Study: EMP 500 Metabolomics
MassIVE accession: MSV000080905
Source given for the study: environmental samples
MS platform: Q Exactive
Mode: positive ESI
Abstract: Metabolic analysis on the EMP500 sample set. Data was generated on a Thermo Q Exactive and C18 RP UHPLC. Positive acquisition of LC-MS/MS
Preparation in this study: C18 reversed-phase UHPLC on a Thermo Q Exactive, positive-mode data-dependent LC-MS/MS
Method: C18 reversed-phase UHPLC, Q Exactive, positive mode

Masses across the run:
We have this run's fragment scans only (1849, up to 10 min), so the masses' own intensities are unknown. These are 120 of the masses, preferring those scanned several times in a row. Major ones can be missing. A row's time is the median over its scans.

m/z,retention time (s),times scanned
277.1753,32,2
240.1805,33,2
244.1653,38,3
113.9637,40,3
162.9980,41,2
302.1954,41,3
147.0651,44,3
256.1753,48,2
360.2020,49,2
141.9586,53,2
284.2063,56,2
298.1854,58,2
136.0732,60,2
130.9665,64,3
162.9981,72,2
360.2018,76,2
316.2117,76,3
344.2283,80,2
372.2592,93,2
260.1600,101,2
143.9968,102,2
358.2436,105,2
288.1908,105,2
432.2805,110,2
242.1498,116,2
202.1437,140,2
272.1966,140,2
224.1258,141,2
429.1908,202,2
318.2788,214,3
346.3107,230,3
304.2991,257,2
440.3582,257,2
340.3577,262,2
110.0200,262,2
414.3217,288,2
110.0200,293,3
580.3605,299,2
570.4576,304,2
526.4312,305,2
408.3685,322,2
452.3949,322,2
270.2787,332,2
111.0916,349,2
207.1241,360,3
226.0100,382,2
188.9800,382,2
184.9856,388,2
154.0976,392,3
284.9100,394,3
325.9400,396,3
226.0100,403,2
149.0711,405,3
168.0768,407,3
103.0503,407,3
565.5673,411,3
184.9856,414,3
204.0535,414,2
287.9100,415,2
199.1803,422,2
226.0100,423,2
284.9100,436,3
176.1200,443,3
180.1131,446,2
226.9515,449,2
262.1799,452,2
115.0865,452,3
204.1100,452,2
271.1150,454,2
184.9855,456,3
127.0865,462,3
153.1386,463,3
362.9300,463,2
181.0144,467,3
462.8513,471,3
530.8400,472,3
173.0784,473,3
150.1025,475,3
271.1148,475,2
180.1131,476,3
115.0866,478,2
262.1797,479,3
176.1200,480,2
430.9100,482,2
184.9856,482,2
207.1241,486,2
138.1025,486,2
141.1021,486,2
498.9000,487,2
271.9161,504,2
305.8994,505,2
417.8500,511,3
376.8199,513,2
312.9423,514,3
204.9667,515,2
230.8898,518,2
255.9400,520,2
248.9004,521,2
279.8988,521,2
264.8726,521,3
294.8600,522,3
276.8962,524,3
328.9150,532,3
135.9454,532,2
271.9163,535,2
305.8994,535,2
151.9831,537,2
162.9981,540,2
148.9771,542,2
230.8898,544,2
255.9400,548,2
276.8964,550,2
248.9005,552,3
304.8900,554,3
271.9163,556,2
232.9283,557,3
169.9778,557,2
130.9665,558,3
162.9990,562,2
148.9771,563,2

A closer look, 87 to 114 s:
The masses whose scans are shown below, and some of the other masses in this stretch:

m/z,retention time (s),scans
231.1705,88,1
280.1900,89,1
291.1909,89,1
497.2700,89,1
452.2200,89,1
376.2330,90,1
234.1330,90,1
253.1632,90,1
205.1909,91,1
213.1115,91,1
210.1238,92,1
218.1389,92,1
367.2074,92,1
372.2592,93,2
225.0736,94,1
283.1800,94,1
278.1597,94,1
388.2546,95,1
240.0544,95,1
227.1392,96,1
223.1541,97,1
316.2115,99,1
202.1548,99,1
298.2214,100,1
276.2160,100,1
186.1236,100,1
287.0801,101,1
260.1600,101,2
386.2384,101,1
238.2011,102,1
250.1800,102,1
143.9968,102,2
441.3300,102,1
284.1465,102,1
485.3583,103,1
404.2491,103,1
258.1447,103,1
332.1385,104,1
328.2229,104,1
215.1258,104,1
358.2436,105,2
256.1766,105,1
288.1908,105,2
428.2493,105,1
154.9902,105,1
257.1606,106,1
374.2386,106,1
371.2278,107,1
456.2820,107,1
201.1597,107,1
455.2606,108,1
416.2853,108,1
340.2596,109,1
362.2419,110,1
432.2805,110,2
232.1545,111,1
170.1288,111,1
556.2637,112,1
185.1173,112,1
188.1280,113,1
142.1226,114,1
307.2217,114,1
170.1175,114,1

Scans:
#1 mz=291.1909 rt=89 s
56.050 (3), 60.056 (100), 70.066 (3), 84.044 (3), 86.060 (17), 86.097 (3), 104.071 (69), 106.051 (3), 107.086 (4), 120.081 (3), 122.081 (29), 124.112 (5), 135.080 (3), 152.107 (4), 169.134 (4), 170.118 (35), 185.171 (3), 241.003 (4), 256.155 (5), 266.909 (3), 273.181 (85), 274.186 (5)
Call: Tentative composition C13H27N2O5+. This ion alone may not settle the call. Estimated probability 0.69.
Fragment ions:
- 86.060: C4H8NO+
- 104.071: C4H10NO2+
- 122.081: C4H12NO3+
- 124.112: C8H14N+
- 152.107: C9H14NO+
- 169.134: C9H17N2O+
- 170.118: C9H16NO2+
- 256.155: C13H22NO4+
- 273.181: C13H25N2O4+

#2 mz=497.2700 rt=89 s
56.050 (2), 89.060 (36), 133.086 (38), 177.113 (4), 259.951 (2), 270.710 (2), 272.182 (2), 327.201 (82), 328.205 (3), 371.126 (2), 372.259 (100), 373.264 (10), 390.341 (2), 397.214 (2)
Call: Small ions: 133.086 C6H13O3+, 89.060 C4H9O2+. Commonly read as 133.086 (polyethylene glycol unit), 89.060 (polyethylene glycol unit), though other structures fit.

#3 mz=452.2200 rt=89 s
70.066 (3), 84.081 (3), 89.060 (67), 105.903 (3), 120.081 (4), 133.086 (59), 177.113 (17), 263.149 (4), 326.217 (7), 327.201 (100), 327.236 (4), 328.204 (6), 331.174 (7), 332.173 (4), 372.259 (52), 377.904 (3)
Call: Small ions: 133.086 C6H13O3+, 89.060 C4H9O2+. Commonly read as 133.086 (polyethylene glycol unit), 89.060 (polyethylene glycol unit), though other structures fit.

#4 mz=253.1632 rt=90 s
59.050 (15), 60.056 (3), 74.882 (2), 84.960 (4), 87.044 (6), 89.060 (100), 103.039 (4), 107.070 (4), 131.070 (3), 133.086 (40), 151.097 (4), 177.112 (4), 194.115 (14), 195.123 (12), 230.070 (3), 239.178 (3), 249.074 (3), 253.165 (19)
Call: Likely formula C11H24O6 ([M+H]+, ion C11H25O6+). Estimated probability 0.98. Likely class: Organooxygen compounds.
Fragment ions:
- 59.050: C3H7O+
- 87.044: C4H7O2+
- 89.060: C4H9O2+
- 107.070: C4H11O3+
- 133.086: C6H13O3+
- 151.097: C6H15O4+
- 195.123: C8H19O5+
- 253.165: precursor
Candidates for C11H24O6 [M+H]+, with the chance of each:
- CC(CO)OCCOCCOCCOCCO (in silico): 0.11
- not listed: 0.89

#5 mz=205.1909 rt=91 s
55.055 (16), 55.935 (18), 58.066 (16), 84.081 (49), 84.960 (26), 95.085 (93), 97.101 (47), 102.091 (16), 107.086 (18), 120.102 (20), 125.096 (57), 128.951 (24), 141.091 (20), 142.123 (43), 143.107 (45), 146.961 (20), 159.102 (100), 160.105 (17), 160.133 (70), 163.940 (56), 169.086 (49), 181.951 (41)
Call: Tentative composition C10H25N2O2+. This ion alone may not settle the call.

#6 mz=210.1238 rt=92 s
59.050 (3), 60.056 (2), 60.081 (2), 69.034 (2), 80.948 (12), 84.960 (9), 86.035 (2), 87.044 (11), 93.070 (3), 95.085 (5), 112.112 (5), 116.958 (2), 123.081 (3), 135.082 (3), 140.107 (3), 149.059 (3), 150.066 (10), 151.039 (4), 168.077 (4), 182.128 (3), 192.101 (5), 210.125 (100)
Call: Precursor loses CO to 182.128, C3H6 to 168.077. Small ions: 140.107 C8H14NO+, 123.081 C8H11O+, 112.112 C7H14N+, 95.085 C7H11+, 93.070 C7H9+, 87.044 C4H7O2+, 69.034 C4H5O+, 60.081 C3H10N+, 59.050 C3H7O+.

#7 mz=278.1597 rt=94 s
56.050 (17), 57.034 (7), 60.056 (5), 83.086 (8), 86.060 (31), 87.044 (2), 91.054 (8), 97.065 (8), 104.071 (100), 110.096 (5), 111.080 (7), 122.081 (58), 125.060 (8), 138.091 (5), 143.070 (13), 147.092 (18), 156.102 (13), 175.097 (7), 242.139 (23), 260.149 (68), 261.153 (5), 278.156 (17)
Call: Likely formula C12H23NO6 ([M+H]+, ion C12H24NO6+). Estimated probability 0.96. Likely class: Fatty Acyls.
Fragment ions:
- 56.050: C3H6N+
- 57.034: C3H5O+
- 83.086: C6H11+
- 86.060: C4H8NO+
- 91.054: C7H7+
- 97.065: C6H9O+
- 104.071: C4H10NO2+
- 110.096: C7H12N+
- 111.080: C7H11O+
- 122.081: C4H12NO3+
- 125.060: C7H9O2+
- 138.091: C8H12NO+
- 143.070: C7H11O3+
- 156.102: C8H14NO2+
- 175.097: C8H15O4+
- 242.139: C12H20NO4+
- 260.149: C12H22NO5+
Candidates for C12H23NO6 [M+H]+, with the chance of each:
- O=C(O)CCCCCCC(=O)NC(CO)(CO)CO (in silico): 0.21
- not listed: 0.79

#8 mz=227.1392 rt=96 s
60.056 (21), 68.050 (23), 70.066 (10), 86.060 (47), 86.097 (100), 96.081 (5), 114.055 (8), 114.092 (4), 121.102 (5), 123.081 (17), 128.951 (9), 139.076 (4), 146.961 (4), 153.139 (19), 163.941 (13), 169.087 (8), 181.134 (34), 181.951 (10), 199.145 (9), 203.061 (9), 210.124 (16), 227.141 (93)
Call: Likely formula C11H18N2O3 ([M+H]+, ion C11H19N2O3+). Estimated probability 0.94. Likely class: Carboxylic acids and derivatives.
Fragment ions:
- 68.050: C4H6N+
- 70.066: C4H8N+
- 86.060: C4H8NO+
- 86.097: C5H12N+
- 96.081: C6H10N+
- 114.055: C5H8NO2+
- 121.102: C9H13+
- 123.081: C8H11O+
- 153.139: C9H17N2+
- 169.087: C9H13O3+
- 181.134: C10H17N2O+
- 199.145: C10H19N2O2+
- 227.141: precursor
Candidates for C11H18N2O3 [M+H]+, with the chance of each:
- CC(C)CC1NC(=O)C2C(O)CCN2C1=O: 0.17
- CC(C)CC1N=C(O)C2CCC(O)N2C1=O: 0.08
- cyclo(2-Hydroxy-Pro-Leu), CC(C)CC1NC(=O)C2(O)CCCN2C1=O: 0.07
- not listed: 0.68

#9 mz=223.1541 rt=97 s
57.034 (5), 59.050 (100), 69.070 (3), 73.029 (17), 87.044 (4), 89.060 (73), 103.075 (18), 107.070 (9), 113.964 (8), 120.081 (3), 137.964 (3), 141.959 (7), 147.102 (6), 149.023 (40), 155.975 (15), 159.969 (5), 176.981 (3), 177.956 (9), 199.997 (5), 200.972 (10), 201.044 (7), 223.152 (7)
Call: Likely formula C10H22O5 ([M+H]+, ion C10H23O5+). Estimated probability 0.99. Likely class: Organooxygen compounds.
Fragment ions:
- 57.034: C3H5O+
- 59.050: C3H7O+
- 73.029: C3H5O2+
- 87.044: C4H7O2+
- 89.060: C4H9O2+
- 103.075: C5H11O2+
- 107.070: C4H11O3+
- 147.102: C7H15O3+
- 223.152: precursor

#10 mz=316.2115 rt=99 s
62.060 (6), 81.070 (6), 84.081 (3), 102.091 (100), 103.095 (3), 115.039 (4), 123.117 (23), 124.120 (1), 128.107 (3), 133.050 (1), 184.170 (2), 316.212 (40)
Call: Likely formula C16H29NO5 ([M+H]+, ion C16H30NO5+). Estimated probability 0.92. Likely class: Fatty Acyls.
Fragment ions:
- 62.060: C2H8NO+
- 81.070: C6H9+
- 102.091: C5H12NO+
- 115.039: C5H7O3+
- 123.117: C9H15+
- 316.212: precursor
Candidates for C16H29NO5 [M+H]+, with the chance of each:
- COC(=O)CCC(=O)OCCN1C(C)(C)CC(O)CC1(C)C: 0.11
- CC1(C)CC(OC(=O)CCCC(=O)O)CC(C)(C)N1CCO (in silico): 0.03
- COC(=O)CCC(=O)OC1CC(C)(C)N(CCO)C(C)(C)C1 (in silico): 0.03
- not listed: 0.83

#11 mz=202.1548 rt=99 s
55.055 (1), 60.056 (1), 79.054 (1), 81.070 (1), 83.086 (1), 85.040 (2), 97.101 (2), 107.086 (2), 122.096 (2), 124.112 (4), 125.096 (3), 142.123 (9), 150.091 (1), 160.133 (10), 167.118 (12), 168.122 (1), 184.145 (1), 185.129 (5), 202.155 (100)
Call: Likely formula C9H19N3O2 ([M+H]+, ion C9H20N3O2+). Estimated probability 0.97.
Fragment ions:
- 55.055: C4H7+
- 79.054: C6H7+
- 81.070: C6H9+
- 83.086: C6H11+
- 85.040: C3H5N2O+
- 97.101: C7H13+
- 107.086: C8H11+
- 122.096: C8H12N+
- 124.112: C8H14N+
- 125.096: C8H13O+
- 142.123: C8H16NO+
- 160.133: C8H18NO2+
- 167.118: C9H15N2O+
- 184.145: C9H18N3O+
- 185.129: C9H17N2O2+
- 202.155: precursor
Candidates for C9H19N3O2 [M+H]+, with the chance of each:
- 8-(diaminomethylideneamino)octanoic acid, NC(N)=NCCCCCCCC(=O)O: 0.29
- not listed: 0.71

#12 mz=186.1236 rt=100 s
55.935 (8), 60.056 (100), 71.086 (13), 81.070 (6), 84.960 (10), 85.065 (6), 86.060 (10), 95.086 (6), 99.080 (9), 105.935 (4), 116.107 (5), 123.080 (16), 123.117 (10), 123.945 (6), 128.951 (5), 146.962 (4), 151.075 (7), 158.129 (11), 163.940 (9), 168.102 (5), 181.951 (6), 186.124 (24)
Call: Likely formula C8H15N3O2 ([M+H]+, ion C8H16N3O2+). Estimated probability 0.83.
Fragment ions:
- 71.086: C5H11+
- 81.070: C6H9+
- 85.065: C5H9O+
- 86.060: C4H8NO+
- 95.086: C7H11+
- 99.080: C6H11O+
- 116.107: C6H14NO+
- 158.129: C7H16N3O+
- 186.124: precursor

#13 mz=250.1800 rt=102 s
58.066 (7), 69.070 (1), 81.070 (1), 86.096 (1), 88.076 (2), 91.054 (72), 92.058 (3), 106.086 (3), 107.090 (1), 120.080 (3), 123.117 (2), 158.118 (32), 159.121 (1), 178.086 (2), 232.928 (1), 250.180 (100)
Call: Likely formula C15H24NO2 ([M]+, ion C15H24NO2+). Estimated probability 0.90. Likely class: Benzene and substituted derivatives.
Fragment ions:
- 58.066: C3H8N+
- 91.054: C7H7+
- 106.086: C4H12NO2+
- 158.118: C8H16NO2+
- 250.180: precursor
Candidates for C15H24NO2 [M]+, with the chance of each:
- C[N+](C)(CCCCCC(=O)O)Cc1ccccc1 (in silico): 0.23
- not listed: 0.77

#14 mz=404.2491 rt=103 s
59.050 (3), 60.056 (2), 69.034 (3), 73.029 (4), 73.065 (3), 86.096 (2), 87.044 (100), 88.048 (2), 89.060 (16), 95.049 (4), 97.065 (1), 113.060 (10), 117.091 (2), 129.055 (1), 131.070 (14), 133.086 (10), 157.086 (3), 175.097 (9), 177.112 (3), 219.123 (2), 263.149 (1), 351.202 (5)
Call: The ion is C16H38NO10+. This ion alone may not settle the call. Estimated probability 0.95.
Fragment ions:
- 87.044: C4H7O2+
- 89.060: C4H9O2+
- 113.060: C6H9O2+
- 131.070: C6H11O3+
- 133.086: C6H13O3+
- 175.097: C8H15O4+
- 351.202: C16H31O8+

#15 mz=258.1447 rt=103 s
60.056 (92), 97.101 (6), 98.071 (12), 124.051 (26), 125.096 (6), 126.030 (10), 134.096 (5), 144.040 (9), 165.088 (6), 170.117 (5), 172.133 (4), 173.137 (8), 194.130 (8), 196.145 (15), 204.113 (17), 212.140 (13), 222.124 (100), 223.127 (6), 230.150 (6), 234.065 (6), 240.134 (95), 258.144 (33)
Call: Likely formula C11H19N3O4 ([M+H]+, ion C11H20N3O4+). Estimated probability 0.97.
Fragment ions:
- 97.101: C7H13+
- 98.071: C4H8N3+
- 124.051: C5H6N3O+
- 125.096: C8H13O+
- 126.030: C4H4N3O2+
- 134.096: C9H12N+
- 144.040: C4H6N3O3+
- 170.117: C9H16NO2+
- 172.133: C9H18NO2+
- 194.130: C10H16N3O+
- 196.145: C10H18N3O+
- 204.113: C11H14N3O+
- 212.140: C10H18N3O2+
- 222.124: C11H16N3O2+
- 230.150: C10H20N3O3+
- 240.134: C11H18N3O3+
- 258.144: precursor
Candidates for C11H19N3O4 [M+H]+, with the chance of each:
- CC1CC(C)C2(N=C(N)NC(=O)C2O)C(O)C1O: 0.07
- CC1(O)CC2C(O)NC(=N)NC2(C)C(=O)CC1O (in silico): 0.05
- not listed: 0.88

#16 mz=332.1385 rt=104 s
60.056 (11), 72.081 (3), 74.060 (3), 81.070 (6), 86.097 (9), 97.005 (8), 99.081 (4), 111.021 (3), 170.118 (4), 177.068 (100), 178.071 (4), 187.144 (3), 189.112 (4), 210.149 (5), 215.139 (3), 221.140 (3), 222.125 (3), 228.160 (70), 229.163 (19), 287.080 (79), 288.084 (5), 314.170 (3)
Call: Precursor loses C2H7N to 287.080. Small ions: 86.097 C5H12N+, 81.070 C6H9+.

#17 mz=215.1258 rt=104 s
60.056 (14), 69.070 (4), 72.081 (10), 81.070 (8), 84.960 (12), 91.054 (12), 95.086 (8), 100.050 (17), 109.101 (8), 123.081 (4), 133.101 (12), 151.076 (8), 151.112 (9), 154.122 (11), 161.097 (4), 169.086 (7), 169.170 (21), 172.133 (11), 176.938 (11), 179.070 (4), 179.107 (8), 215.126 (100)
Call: Small ions: 100.050 C3H6N3O+, 72.081 C4H10N+.

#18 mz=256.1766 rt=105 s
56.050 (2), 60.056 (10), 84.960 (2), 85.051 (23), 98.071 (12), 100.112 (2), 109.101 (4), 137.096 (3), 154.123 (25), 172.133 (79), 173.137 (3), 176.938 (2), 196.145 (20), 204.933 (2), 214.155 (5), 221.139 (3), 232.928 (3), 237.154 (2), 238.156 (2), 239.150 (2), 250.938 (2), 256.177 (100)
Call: Tentative composition C10H26NO6+. This scan alone may not settle the call. Estimated probability 0.57.
Fragment ions:
- 109.101: C8H13+
- 154.123: C9H16NO+
- 172.133: C9H18NO2+
- 256.177: precursor

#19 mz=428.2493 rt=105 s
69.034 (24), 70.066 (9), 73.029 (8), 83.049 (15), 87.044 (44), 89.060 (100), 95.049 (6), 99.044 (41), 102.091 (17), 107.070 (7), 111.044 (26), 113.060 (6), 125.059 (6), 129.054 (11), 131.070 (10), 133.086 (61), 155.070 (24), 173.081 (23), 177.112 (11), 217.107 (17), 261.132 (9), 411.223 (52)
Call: Likely formula C18H34O10 ([M+NH4]+, ion C18H38NO10+). Estimated probability 0.97.
Fragment ions:
- 69.034: C4H5O+
- 73.029: C3H5O2+
- 83.049: C5H7O+
- 87.044: C4H7O2+
- 89.060: C4H9O2+
- 95.049: C6H7O+
- 99.044: C5H7O2+
- 107.070: C4H11O3+
- 111.044: C6H7O2+
- 113.060: C6H9O2+
- 125.059: C7H9O2+
- 129.054: C6H9O3+
- 131.070: C6H11O3+
- 133.086: C6H13O3+
- 155.070: C8H11O3+
- 173.081: C8H13O4+
- 177.112: C8H17O4+
- 217.107: C10H17O5+
- 411.223: C18H35O10+

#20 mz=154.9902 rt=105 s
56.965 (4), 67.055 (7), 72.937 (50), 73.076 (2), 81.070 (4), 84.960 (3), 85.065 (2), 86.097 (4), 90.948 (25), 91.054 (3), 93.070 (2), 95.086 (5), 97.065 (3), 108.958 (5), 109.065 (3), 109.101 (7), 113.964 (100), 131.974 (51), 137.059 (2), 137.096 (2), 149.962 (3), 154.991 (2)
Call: Likely inorganic or metal-containing ion. Estimated probability 0.80.

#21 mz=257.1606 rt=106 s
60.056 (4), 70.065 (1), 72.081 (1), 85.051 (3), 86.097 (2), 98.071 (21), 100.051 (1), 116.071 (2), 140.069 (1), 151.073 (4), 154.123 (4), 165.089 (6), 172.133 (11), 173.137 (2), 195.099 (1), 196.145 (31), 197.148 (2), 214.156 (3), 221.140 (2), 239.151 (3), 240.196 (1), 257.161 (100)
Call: Tentative composition C11H21N4O3+. This spectrum alone may not be enough to confirm it. Estimated probability 0.73.
Fragment ions:
- 86.097: C5H12N+
- 98.071: C4H8N3+
- 116.071: C5H10NO2+
- 154.123: C9H16NO+
- 165.089: C8H11N3O+•
- 172.133: C9H18NO2+
- 196.145: C10H18N3O+
- 214.156: C10H20N3O2+
- 239.151: C11H19N4O2+
- 257.161: precursor

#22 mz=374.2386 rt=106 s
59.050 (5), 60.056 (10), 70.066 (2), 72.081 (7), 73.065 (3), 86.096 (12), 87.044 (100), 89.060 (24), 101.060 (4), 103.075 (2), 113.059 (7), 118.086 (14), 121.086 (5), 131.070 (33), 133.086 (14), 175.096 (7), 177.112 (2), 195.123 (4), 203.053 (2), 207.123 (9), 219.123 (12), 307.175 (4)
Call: Tentative composition C15H36NO9+. Estimated probability 0.66.
Fragment ions:
- 59.050: C3H7O+
- 87.044: C4H7O2+
- 89.060: C4H9O2+
- 113.059: C6H9O2+
- 121.086: C5H13O3+
- 131.070: C6H11O3+
- 133.086: C6H13O3+
- 175.096: C8H15O4+
- 195.123: C8H19O5+
- 307.175: C14H27O7+
Candidates for C15H32O9 [M+NH4]+, with the chance of each:
- COC(O)COCCOCCOCCOCCOCCOCCO: 0.41
- not listed: 0.59

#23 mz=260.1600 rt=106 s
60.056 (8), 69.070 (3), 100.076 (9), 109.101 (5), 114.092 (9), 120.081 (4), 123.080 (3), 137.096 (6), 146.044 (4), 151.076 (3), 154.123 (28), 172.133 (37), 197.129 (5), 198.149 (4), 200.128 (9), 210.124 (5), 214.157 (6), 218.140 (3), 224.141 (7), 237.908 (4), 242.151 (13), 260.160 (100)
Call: Tentative composition C11H22N3O4+. Estimated probability 0.81.
Fragment ions:
- 69.070: C5H9+
- 100.076: C5H10NO+
- 109.101: C8H13+
- 114.092: C6H12NO+
- 120.081: C8H10N+
- 123.080: C8H11O+
- 137.096: C9H13O+
- 146.044: C5H8NO4+
- 151.076: C9H11O2+
- 154.123: C9H16NO+
- 172.133: C9H18NO2+
- 197.129: C10H17N2O2+
- 200.128: C10H18NO3+
- 210.124: C10H16N3O2+
- 218.140: C10H20NO4+
- 242.151: C11H20N3O3+
- 260.160: precursor

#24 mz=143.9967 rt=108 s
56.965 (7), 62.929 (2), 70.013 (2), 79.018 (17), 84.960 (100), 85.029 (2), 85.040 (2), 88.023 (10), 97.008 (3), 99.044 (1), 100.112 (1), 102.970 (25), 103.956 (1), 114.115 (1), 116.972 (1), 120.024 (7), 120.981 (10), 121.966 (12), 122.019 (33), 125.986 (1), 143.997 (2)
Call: Likely inorganic or metal-containing ion. This scan alone may not settle the call. Estimated probability 0.78.

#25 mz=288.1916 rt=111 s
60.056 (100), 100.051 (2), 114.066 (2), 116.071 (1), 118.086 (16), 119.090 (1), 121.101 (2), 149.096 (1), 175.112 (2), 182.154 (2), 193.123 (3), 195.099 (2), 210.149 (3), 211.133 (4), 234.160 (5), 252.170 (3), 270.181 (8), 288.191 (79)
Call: Likely formula C13H25N3O4 ([M+H]+, ion C13H26N3O4+). This scan alone may not settle the call. Estimated probability 0.85.
Fragment ions:
- 118.086: C5H12NO2+
- 211.133: C12H19O3+
- 234.160: C13H20N3O+
- 270.181: C13H24N3O3+
- 288.191: precursor

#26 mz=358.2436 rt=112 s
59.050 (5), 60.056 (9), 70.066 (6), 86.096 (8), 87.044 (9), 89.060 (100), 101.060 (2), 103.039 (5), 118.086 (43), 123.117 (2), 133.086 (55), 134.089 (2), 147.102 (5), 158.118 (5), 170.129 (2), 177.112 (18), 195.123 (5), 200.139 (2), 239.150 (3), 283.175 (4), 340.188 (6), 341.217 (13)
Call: The ion is C15H36NO8+. Estimated probability 1.00. Likely class: Organooxygen compounds.
Fragment ions:
- 59.050: C3H7O+
- 87.044: C4H7O2+
- 89.060: C4H9O2+
- 103.039: C4H7O3+
- 133.086: C6H13O3+
- 147.102: C7H15O3+
- 158.118: C8H16NO2+
- 177.112: C8H17O4+
- 195.123: C8H19O5+
- 283.175: C12H27O7+
- 341.217: C15H33O8+

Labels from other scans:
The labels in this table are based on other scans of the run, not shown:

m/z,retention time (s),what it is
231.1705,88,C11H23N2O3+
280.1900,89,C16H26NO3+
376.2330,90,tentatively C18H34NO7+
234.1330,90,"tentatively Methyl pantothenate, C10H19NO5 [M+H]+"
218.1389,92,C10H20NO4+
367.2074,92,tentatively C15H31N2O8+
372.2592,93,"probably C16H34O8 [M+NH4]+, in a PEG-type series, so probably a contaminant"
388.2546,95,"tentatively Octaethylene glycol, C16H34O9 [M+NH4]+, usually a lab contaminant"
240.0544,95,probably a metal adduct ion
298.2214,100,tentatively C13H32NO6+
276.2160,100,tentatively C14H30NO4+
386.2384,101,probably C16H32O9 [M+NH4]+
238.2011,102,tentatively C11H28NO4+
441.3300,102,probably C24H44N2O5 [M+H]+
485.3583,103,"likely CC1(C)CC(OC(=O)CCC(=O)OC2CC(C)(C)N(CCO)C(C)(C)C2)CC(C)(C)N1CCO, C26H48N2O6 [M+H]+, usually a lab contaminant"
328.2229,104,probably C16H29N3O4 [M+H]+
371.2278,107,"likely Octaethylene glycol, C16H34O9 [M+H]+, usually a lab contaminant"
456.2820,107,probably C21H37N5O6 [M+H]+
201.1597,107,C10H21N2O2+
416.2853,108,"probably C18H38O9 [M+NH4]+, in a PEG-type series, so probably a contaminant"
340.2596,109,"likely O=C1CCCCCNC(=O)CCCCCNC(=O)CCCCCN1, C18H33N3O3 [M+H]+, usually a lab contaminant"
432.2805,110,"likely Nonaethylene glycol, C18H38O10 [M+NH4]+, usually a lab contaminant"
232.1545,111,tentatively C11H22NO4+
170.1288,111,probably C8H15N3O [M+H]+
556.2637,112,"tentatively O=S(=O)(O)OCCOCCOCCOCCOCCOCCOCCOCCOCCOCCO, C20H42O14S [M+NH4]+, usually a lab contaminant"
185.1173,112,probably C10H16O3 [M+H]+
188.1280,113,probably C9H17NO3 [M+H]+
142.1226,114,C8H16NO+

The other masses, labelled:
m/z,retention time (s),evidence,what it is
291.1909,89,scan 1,tentatively C13H27N2O5+
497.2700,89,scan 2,no label
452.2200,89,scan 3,no label
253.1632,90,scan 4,probably C11H24O6 [M+H]+
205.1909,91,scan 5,tentatively C10H25N2O2+
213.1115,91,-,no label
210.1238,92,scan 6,no label
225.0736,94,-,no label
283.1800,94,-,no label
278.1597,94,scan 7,probably C12H23NO6 [M+H]+
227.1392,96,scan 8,probably C11H18N2O3 [M+H]+
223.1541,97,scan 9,probably C10H22O5 [M+H]+
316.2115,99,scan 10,probably C16H29NO5 [M+H]+
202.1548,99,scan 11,probably C9H19N3O2 [M+H]+
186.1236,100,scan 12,probably C8H15N3O2 [M+H]+
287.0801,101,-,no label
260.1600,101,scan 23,tentatively C11H22N3O4+
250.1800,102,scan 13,probably C15H24NO2 [M]+
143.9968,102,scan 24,probably an inorganic or metal-containing ion
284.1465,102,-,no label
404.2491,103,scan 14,probably C16H38NO10+
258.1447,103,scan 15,probably C11H19N3O4 [M+H]+
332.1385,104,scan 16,no label
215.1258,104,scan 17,no label
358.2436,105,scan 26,C15H36NO8+
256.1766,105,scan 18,tentatively C10H26NO6+
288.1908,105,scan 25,probably C13H25N3O4 [M+H]+
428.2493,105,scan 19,probably C18H34O10 [M+NH4]+
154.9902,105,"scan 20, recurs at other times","probably an inorganic or metal-containing ion (perhaps background, or a peak's tail)"
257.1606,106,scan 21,tentatively C11H21N4O3+
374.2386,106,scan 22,tentatively C15H36NO9+
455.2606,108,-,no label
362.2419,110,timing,"probably [M+Na]+ of the molecule that gives 340.2596 (likely O=C1CCCCCNC(=O)CCCCCNC(=O)CCCCCN1), usually a lab contaminant"
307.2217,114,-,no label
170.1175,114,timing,probably [M+H-H2O]+ of the molecule that gives 188.1280 (C9H17NO3)

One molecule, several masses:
- At 109 s, 2 masses probably come from one molecule, likely O=C1CCCCCNC(=O)CCCCCNC(=O)CCCCCN1 (C18H33N3O3), usually a lab contaminant: 340.2596 [M+H]+ and 362.2419 [M+Na]+.
- At 113 s, 2 masses probably come from one molecule, C9H17NO3: 188.1280 [M+H]+ and 170.1175 [M+H-H2O]+.